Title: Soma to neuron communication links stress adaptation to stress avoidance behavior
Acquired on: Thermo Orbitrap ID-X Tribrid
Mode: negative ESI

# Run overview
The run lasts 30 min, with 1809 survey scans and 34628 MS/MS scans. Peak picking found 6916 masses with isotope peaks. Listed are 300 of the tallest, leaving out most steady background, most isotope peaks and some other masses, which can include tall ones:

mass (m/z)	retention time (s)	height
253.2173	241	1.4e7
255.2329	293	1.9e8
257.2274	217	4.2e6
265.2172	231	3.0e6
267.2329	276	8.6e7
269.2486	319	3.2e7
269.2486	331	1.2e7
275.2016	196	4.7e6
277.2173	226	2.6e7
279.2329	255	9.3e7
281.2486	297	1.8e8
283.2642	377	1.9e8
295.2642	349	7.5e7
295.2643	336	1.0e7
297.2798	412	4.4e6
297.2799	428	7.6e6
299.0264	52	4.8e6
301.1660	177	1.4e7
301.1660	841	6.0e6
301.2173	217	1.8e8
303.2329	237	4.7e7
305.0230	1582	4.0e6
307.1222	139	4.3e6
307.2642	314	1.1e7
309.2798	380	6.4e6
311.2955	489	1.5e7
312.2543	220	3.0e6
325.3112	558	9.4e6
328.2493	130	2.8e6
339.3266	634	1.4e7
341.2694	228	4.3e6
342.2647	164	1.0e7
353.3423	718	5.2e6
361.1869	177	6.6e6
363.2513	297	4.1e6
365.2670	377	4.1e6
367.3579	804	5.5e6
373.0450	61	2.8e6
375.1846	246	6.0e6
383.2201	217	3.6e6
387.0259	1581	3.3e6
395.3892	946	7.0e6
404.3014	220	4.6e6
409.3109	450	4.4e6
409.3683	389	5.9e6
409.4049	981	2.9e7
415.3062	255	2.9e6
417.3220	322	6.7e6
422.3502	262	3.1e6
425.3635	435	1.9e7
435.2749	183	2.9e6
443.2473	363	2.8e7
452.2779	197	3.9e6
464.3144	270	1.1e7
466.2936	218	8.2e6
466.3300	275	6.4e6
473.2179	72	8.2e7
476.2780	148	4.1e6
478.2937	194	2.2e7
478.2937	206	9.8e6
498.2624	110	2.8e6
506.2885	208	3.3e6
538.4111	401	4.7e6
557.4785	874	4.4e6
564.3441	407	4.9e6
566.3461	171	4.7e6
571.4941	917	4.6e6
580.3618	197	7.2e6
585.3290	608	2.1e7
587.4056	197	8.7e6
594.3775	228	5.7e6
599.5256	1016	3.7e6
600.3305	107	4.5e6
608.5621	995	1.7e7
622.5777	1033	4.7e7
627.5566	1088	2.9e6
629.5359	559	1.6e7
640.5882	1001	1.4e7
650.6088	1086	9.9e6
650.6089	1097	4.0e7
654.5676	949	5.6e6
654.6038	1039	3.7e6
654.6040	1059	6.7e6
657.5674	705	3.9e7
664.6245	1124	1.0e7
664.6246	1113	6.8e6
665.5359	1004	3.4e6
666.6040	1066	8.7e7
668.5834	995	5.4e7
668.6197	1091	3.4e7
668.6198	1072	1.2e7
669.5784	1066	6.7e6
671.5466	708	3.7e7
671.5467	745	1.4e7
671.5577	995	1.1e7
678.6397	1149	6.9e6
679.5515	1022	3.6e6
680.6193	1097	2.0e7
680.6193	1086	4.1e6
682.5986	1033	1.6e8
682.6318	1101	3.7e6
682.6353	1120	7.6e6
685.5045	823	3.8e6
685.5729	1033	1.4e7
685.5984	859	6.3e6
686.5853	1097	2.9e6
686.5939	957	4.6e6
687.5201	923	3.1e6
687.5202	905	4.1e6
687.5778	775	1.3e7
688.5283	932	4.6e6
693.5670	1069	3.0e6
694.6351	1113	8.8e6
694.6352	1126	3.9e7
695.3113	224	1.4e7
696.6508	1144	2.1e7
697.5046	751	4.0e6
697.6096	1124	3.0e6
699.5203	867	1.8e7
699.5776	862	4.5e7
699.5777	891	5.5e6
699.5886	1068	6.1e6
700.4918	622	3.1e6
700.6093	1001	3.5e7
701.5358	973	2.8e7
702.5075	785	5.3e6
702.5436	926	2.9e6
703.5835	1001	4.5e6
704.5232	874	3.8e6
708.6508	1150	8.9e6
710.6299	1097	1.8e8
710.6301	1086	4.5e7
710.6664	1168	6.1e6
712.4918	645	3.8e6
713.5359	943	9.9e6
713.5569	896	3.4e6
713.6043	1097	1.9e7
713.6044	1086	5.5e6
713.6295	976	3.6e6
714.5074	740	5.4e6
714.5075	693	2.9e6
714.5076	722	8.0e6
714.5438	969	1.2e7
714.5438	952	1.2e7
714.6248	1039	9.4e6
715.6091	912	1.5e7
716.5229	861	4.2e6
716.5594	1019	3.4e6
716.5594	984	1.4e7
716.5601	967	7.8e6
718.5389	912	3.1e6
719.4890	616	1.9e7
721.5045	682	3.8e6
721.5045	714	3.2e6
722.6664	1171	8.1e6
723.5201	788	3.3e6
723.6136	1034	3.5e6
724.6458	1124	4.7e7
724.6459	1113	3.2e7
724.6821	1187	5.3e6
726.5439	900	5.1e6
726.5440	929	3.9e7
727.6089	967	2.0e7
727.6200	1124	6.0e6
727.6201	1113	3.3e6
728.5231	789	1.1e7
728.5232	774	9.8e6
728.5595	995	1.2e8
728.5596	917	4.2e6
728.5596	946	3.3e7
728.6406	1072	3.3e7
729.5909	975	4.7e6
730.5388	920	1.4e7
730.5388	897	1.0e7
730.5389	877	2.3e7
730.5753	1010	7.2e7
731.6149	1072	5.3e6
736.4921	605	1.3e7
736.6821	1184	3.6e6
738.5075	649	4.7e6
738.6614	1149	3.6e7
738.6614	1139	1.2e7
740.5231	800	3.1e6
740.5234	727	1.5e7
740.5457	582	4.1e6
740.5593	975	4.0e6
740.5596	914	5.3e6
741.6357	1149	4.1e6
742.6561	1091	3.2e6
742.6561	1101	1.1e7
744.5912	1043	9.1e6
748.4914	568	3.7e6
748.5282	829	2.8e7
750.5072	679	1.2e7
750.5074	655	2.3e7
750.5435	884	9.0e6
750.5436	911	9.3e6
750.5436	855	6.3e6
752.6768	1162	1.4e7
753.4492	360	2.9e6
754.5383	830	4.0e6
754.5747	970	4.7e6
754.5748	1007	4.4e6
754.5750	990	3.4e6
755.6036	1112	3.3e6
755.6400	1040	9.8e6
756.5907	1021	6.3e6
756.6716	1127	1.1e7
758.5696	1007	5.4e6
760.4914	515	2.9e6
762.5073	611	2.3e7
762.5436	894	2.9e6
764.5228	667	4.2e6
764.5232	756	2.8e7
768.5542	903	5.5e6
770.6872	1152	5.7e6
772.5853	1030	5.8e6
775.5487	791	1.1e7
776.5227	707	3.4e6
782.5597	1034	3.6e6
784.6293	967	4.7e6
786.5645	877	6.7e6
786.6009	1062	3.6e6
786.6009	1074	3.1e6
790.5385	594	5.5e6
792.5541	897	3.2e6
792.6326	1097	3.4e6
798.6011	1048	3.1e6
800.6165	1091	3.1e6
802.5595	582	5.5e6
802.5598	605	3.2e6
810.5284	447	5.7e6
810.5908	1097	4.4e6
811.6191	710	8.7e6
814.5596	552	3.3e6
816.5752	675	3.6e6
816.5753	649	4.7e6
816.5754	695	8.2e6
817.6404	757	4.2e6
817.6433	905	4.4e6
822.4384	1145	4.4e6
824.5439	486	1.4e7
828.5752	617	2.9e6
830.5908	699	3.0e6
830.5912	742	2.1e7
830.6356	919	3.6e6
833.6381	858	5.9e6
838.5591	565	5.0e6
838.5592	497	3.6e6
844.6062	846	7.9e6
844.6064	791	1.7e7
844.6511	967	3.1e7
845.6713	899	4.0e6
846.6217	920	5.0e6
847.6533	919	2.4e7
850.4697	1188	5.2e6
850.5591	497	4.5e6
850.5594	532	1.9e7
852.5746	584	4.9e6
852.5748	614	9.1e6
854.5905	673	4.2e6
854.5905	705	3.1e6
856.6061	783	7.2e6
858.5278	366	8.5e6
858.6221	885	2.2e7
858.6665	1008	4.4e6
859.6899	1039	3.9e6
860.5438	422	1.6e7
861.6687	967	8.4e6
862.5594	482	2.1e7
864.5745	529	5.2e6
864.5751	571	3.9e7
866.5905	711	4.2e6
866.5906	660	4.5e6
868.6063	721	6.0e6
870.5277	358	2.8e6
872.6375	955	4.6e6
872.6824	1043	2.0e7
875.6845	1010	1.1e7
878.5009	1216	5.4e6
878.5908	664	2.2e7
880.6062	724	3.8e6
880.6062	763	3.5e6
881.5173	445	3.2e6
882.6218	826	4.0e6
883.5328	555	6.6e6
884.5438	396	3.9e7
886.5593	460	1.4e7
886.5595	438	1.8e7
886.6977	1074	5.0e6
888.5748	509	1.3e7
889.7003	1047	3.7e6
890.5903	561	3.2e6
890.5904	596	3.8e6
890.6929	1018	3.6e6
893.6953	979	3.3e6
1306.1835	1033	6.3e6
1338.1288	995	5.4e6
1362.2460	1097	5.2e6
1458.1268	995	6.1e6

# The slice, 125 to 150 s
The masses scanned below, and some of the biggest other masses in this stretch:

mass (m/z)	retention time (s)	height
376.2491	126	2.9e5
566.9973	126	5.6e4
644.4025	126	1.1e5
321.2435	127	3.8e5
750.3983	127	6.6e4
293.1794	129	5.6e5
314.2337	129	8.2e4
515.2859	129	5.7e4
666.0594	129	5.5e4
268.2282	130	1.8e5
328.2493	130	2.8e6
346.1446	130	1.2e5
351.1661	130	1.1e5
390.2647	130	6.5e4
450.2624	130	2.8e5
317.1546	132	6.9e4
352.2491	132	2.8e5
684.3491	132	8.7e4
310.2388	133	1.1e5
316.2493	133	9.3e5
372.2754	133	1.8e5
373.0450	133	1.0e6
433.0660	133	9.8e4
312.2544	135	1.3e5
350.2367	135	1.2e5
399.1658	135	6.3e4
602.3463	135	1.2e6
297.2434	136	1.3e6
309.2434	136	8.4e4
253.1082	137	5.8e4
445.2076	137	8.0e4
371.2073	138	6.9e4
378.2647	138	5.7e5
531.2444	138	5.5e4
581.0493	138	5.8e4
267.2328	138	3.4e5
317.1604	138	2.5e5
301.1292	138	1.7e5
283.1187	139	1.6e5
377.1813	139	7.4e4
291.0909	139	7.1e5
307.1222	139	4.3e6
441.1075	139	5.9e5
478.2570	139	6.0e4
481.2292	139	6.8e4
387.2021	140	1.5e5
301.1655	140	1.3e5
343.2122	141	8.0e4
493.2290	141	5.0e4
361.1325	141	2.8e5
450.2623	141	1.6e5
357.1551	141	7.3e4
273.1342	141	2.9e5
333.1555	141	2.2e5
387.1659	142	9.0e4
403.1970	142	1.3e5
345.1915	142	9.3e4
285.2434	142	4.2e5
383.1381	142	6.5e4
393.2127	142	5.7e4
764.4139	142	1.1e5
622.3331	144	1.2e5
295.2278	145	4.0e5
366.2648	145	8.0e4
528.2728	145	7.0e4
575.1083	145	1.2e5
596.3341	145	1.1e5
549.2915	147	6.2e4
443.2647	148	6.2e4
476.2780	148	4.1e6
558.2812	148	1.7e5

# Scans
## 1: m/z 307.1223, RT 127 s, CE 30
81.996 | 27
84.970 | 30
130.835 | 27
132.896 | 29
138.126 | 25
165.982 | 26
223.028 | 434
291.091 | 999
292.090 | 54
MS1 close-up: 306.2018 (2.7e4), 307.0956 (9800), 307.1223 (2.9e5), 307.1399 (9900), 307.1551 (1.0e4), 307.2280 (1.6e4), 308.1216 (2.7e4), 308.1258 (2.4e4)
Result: Tentative formulas, best first: C13H23O6S-, score 0.12. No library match.

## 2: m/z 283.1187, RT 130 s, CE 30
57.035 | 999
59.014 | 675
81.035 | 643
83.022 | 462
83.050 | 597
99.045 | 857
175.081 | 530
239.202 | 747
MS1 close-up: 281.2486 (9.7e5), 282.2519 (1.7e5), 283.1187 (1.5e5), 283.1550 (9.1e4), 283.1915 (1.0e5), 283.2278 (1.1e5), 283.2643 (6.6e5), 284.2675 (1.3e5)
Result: Ion formula C14H19O6-; adduct and structure open. Estimated probability 0.99.
Ranked candidates for C14H20O6 [M-H]-: Clonostachydiol, CC1CCC(O)C=CC(=O)OC(C)C(O)C=CC(=O)O1: 18%; 10-epi-colletodiol, CC1CC=CC(=O)OC(C)CC(O)C(O)C=CC(=O)O1: 4%; not listed: 78%
Annotated peaks: 57.035 C3H5O-; 59.014 C2H3O2-; 81.035 C5H5O-; 83.050 C5H7O-; 99.045 C5H7O2-

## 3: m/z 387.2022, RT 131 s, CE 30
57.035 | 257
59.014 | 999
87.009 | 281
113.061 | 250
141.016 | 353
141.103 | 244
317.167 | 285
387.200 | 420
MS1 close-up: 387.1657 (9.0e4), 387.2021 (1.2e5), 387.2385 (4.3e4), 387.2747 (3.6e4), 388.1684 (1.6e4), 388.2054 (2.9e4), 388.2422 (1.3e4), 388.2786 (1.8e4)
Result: Tentative composition C19H31O8-. Estimated probability 0.57. The spectrum may be mixed.
Annotated peaks: 57.035 C3H5O-; 59.014 C2H3O2-; 87.009 C3H3O3-; 113.061 C6H9O2-; 387.200 C19H31O8- (precursor)

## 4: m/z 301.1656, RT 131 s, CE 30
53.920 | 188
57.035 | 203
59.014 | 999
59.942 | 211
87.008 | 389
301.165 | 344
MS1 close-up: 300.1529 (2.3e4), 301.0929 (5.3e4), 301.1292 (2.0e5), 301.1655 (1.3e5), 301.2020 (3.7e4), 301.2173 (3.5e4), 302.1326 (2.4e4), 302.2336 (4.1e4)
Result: Ion formula C15H25O6-; adduct and structure open. Estimated probability 0.97.
Annotated peaks: 57.035 C3H5O-; 59.014 C2H3O2-; 87.008 C3H3O3-; 301.165 C15H25O6- (precursor)

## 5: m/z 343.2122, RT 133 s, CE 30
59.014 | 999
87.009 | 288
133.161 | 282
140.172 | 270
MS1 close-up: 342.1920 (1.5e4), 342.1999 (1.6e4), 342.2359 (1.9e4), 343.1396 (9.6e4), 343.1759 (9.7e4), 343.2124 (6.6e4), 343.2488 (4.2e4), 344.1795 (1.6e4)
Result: Ion formula C18H31O6-; adduct and structure open. Estimated probability 0.95.
Annotated peaks: 59.014 C2H3O2-; 87.009 C3H3O3-

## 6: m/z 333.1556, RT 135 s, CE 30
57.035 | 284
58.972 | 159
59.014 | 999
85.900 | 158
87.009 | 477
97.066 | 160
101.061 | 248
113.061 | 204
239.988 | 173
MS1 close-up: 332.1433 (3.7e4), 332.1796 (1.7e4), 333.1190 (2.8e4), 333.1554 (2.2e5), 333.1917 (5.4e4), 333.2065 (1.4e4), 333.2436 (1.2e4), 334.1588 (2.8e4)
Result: Tentative composition C15H25O8-. Estimated probability 0.57.
Annotated peaks: 57.035 C3H5O-; 59.014 C2H3O2-; 87.009 C3H3O3-; 97.066 C6H9O-; 101.061 C5H9O2-; 113.061 C6H9O2-

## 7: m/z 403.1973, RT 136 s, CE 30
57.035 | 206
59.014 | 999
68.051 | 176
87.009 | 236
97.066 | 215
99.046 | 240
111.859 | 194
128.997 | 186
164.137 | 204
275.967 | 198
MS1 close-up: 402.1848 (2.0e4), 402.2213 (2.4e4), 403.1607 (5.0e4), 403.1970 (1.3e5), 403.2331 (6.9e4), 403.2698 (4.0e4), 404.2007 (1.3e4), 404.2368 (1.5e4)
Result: Ion formula C19H31O9-; adduct and structure open. Estimated probability 1.00.
Annotated peaks: 57.035 C3H5O-; 59.014 C2H3O2-; 87.009 C3H3O3-; 97.066 C6H9O-; 99.046 C5H7O2-

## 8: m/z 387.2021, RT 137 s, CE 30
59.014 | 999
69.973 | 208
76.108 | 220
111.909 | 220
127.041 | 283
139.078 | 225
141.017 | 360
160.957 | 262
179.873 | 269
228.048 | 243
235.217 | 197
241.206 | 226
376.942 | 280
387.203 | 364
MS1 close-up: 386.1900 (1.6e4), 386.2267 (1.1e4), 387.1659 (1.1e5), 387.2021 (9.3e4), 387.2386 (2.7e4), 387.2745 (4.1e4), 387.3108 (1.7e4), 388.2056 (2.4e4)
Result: Tentative composition C19H31O8-. A better scan would help confirm this. Some main peaks are unassigned, so the spectrum may be mixed. The spectrum may be mixed.

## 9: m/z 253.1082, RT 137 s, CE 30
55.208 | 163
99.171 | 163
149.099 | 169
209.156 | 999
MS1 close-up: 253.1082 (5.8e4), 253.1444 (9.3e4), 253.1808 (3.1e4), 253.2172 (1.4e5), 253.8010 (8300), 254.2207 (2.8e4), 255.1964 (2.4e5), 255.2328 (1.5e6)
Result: Tentative composition C13H17O5-. This ion alone may not settle the call. The spectrum may be mixed.

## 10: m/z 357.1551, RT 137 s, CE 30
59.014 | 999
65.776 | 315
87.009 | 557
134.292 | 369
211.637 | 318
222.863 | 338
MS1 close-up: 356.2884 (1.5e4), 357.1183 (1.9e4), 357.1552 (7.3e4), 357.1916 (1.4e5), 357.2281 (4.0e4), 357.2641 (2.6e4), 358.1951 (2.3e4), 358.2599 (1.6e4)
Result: Ion formula C17H25O8-; adduct and structure open. Estimated probability 0.90. The spectrum may be mixed.
Annotated peaks: 59.014 C2H3O2-; 87.009 C3H3O3-

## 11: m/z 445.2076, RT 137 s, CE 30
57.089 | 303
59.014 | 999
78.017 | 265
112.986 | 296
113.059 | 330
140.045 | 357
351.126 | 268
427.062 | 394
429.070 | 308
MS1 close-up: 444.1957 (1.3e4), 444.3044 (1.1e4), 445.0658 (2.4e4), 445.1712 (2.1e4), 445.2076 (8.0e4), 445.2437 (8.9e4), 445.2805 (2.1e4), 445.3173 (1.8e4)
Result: Tentative composition C21H33O10-. A better scan would help confirm this. Some main peaks are unassigned, so the spectrum may be mixed. The spectrum may be mixed.

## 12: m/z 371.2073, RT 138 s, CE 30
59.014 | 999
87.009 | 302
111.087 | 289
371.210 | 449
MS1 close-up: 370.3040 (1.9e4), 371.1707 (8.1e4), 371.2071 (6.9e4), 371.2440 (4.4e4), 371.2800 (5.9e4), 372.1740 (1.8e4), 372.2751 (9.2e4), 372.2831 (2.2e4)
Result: Ion formula C19H31O7-; adduct and structure open. Estimated probability 0.96.
Annotated peaks: 59.014 C2H3O2-; 87.009 C3H3O3-; 371.210 C19H31O7- (precursor)

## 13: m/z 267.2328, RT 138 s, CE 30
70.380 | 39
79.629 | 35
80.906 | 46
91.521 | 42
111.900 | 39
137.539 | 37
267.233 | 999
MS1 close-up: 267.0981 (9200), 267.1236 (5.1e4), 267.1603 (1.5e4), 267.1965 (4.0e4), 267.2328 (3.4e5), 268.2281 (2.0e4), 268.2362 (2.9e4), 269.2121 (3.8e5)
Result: Tentative composition C17H31O2-. A better scan would help confirm this.

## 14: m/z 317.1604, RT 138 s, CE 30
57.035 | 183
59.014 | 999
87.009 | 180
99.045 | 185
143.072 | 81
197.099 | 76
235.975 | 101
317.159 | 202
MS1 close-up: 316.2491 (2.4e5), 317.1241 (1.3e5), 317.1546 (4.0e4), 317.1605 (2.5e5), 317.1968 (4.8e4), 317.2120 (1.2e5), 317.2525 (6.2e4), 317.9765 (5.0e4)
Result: Ion formula C15H25O7-; adduct and structure open. Estimated probability 0.92.
Annotated peaks: 57.035 C3H5O-; 59.014 C2H3O2-; 87.009 C3H3O3-; 99.045 C5H7O2-; 143.072 C7H11O3-; 317.159 C15H25O7- (precursor)

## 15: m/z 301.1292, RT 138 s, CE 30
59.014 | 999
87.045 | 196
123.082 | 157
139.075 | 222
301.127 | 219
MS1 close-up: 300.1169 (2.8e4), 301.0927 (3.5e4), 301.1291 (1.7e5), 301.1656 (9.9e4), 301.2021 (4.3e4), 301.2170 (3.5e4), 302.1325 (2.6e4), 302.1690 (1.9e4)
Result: Tentative composition C14H21O7-. Estimated probability 0.74. The spectrum may be mixed.
Annotated peaks: 59.014 C2H3O2-; 87.045 C4H7O2-; 123.082 C8H11O-; 301.127 C14H21O7- (precursor)

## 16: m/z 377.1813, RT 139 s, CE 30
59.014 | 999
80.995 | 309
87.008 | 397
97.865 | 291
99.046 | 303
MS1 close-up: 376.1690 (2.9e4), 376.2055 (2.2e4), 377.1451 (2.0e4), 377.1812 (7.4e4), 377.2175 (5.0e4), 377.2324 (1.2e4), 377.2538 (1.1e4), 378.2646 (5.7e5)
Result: Ion formula C17H29O9-; adduct and structure open. Estimated probability 0.93.
Annotated peaks: 59.014 C2H3O2-; 87.008 C3H3O3-; 99.046 C5H7O2-

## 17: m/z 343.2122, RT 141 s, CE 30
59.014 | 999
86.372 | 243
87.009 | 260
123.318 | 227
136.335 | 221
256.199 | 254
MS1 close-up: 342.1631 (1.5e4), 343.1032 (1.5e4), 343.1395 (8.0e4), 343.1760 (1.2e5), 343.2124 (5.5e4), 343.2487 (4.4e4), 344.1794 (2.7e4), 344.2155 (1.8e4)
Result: Ion formula C18H31O6-; adduct and structure open. Estimated probability 0.91. The spectrum may be mixed.
Annotated peaks: 59.014 C2H3O2-; 87.009 C3H3O3-

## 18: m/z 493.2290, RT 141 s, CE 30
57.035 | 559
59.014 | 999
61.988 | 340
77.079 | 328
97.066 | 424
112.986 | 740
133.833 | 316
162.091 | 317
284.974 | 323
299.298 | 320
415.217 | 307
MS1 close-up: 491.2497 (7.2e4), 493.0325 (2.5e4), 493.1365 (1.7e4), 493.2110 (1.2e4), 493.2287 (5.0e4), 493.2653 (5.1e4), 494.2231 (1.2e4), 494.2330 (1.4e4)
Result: Tentative composition C22H37O12-. This ion alone may not settle the call. The spectrum may be mixed.

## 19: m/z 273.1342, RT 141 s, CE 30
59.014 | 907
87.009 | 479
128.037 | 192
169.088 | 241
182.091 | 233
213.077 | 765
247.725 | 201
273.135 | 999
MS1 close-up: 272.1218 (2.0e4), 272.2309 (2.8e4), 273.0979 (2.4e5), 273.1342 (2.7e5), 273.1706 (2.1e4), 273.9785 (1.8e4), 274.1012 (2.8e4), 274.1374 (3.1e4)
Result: Ion formula C13H21O6-; adduct and structure open. Estimated probability 1.00.
Annotated peaks: 59.014 C2H3O2-; 87.009 C3H3O3-; 169.088 C9H13O3-; 213.077 C10H13O5- (C3H8O lost); 273.135 C13H21O6- (precursor)

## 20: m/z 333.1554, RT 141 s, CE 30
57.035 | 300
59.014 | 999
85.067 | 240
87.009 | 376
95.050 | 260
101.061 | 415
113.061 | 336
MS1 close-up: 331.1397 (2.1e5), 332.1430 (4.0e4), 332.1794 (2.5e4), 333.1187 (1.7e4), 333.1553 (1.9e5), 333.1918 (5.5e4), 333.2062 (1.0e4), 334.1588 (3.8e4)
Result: Ion formula C15H25O8-; adduct and structure open. Estimated probability 0.98.
Annotated peaks: 57.035 C3H5O-; 59.014 C2H3O2-; 87.009 C3H3O3-; 95.050 C6H7O-; 101.061 C5H9O2-; 113.061 C6H9O2-

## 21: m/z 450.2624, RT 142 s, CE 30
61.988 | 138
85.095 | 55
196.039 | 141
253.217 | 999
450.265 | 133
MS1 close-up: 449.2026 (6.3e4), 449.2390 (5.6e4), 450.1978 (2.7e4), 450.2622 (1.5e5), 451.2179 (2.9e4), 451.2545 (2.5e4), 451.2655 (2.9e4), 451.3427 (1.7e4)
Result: Ion formula C21H41NO7P-; adduct and structure open. Estimated probability 0.98. Likely class: Glycerophospholipids.
Annotated peaks: 196.039 C5H11NO5P-; 253.217 C16H29O2-; 450.265 C21H41NO7P- (precursor)

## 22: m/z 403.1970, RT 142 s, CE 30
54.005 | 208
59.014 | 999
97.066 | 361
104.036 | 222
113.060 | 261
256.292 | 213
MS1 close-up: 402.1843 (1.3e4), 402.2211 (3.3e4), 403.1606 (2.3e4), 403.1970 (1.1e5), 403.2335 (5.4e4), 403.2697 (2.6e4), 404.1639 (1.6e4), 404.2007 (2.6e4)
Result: Ion formula C19H31O9-; adduct and structure open. Estimated probability 0.99.
Annotated peaks: 59.014 C2H3O2-; 97.066 C6H9O-; 113.060 C6H9O2-

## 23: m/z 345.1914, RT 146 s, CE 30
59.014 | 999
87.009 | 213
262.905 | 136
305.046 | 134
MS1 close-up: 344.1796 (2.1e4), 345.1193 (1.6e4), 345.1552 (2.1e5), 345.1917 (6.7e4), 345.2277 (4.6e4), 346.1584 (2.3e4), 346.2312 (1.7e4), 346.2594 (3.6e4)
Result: Ion formula C17H29O7-; adduct and structure open. A better scan would help confirm this. Estimated probability 0.97. The spectrum may be mixed.
Annotated peaks: 59.014 C2H3O2-; 87.009 C3H3O3-

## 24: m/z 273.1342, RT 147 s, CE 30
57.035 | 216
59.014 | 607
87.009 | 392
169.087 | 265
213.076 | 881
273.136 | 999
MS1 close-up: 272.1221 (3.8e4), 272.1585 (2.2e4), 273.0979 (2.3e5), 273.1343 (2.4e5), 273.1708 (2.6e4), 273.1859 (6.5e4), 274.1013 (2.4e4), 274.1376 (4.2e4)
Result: Ion formula C13H21O6-; adduct and structure open. Estimated probability 1.00. The spectrum may be mixed.
Annotated peaks: 57.035 C3H5O-; 59.014 C2H3O2-; 87.009 C3H3O3-; 169.087 C9H13O3-; 273.136 C13H21O6- (precursor)

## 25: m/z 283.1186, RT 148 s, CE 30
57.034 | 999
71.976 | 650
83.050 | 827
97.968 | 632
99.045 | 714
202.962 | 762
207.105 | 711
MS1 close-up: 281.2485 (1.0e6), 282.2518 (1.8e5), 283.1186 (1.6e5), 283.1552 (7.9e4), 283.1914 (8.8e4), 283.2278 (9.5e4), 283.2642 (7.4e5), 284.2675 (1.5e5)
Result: Tentative composition C14H19O6-. A better scan would help confirm this. The spectrum may be mixed.

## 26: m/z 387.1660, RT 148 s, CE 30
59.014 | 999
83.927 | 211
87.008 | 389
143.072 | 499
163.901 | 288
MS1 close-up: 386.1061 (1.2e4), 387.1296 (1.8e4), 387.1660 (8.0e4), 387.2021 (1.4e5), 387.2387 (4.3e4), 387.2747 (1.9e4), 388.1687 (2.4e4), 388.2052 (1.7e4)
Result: Tentative composition C18H27O9-. Estimated probability 0.85. The spectrum may be mixed.
Annotated peaks: 59.014 C2H3O2-; 87.008 C3H3O3-; 143.072 C7H11O3-

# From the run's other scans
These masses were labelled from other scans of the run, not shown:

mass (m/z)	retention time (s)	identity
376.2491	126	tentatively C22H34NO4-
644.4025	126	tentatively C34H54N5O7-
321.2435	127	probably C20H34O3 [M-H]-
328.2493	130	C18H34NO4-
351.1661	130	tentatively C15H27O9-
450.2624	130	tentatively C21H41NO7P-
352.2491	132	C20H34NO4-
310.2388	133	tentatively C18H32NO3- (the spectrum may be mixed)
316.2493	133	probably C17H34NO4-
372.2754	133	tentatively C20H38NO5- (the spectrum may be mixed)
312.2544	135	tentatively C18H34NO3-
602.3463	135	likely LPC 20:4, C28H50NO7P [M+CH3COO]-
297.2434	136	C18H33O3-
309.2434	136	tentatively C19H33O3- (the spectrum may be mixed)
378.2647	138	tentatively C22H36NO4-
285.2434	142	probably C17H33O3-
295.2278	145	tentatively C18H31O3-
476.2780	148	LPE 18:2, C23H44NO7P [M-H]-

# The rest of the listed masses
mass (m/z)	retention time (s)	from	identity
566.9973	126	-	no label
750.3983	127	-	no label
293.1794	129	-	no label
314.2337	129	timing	probably [M+HCOO]- of the molecule that gives 328.2493 (C16H31NO2)
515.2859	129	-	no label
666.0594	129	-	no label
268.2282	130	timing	probably [M-H]- of the molecule that gives 328.2493 (C16H31NO2)
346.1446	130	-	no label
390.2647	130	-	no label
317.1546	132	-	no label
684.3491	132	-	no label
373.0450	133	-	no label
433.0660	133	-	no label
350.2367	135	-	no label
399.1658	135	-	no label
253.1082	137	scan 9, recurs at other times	tentatively C13H17O5- (the spectrum may be mixed) (perhaps background, or a peak's tail)
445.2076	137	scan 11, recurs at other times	tentatively C21H33O10- (the spectrum may be mixed) (perhaps background, or a peak's tail)
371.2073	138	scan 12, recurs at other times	C19H31O7- (perhaps background, or a peak's tail)
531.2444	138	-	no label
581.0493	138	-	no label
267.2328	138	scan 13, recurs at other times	tentatively C17H31O2- (perhaps background, or a peak's tail)
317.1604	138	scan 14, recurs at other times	C15H25O7- (perhaps background, or a peak's tail)
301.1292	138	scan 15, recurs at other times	tentatively C14H21O7- (the spectrum may be mixed) (perhaps background, or a peak's tail)
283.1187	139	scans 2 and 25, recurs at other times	C14H19O6- (perhaps background, or a peak's tail)
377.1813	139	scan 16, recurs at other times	C17H29O9- (perhaps background, or a peak's tail)
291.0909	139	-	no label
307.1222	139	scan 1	no label
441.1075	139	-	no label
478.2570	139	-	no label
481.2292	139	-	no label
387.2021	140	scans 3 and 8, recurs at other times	tentatively C19H31O8- (the spectrum may be mixed) (perhaps background, or a peak's tail)
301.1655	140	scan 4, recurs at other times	C15H25O6- (perhaps background, or a peak's tail)
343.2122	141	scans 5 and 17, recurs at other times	C18H31O6- (perhaps background, or a peak's tail)
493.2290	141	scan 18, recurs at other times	tentatively C22H37O12- (the spectrum may be mixed) (perhaps background, or a peak's tail)
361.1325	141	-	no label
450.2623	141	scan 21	C21H41NO7P-
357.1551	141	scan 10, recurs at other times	C17H25O8- (the spectrum may be mixed) (perhaps background, or a peak's tail)
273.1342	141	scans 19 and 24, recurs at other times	C13H21O6- (perhaps background, or a peak's tail)
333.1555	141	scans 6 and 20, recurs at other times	tentatively C15H25O8- (perhaps background, or a peak's tail)
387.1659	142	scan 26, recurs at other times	tentatively C18H27O9- (the spectrum may be mixed) (perhaps background, or a peak's tail)
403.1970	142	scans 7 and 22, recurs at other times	C19H31O9- (perhaps background, or a peak's tail)
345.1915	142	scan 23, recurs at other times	probably C17H29O7- (the spectrum may be mixed) (perhaps background, or a peak's tail)
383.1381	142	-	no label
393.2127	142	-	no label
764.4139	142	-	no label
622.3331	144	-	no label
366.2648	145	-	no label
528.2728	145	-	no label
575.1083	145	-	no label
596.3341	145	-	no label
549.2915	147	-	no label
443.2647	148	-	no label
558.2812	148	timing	probably [M-H+CH3COONa]- of the molecule that gives 476.2780 (LPE 18:2)

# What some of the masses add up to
- At 130 s, 3 masses probably come from one molecule, C16H31NO2: 328.2493 [M+CH3COO]-, 268.2282 [M-H]- and 314.2337 [M+HCOO]-.
- At 148 s, 2 masses probably come from one molecule, LPE 18:2 (C23H44NO7P): 476.2780 [M-H]- and 558.2812 [M-H+CH3COONa]-.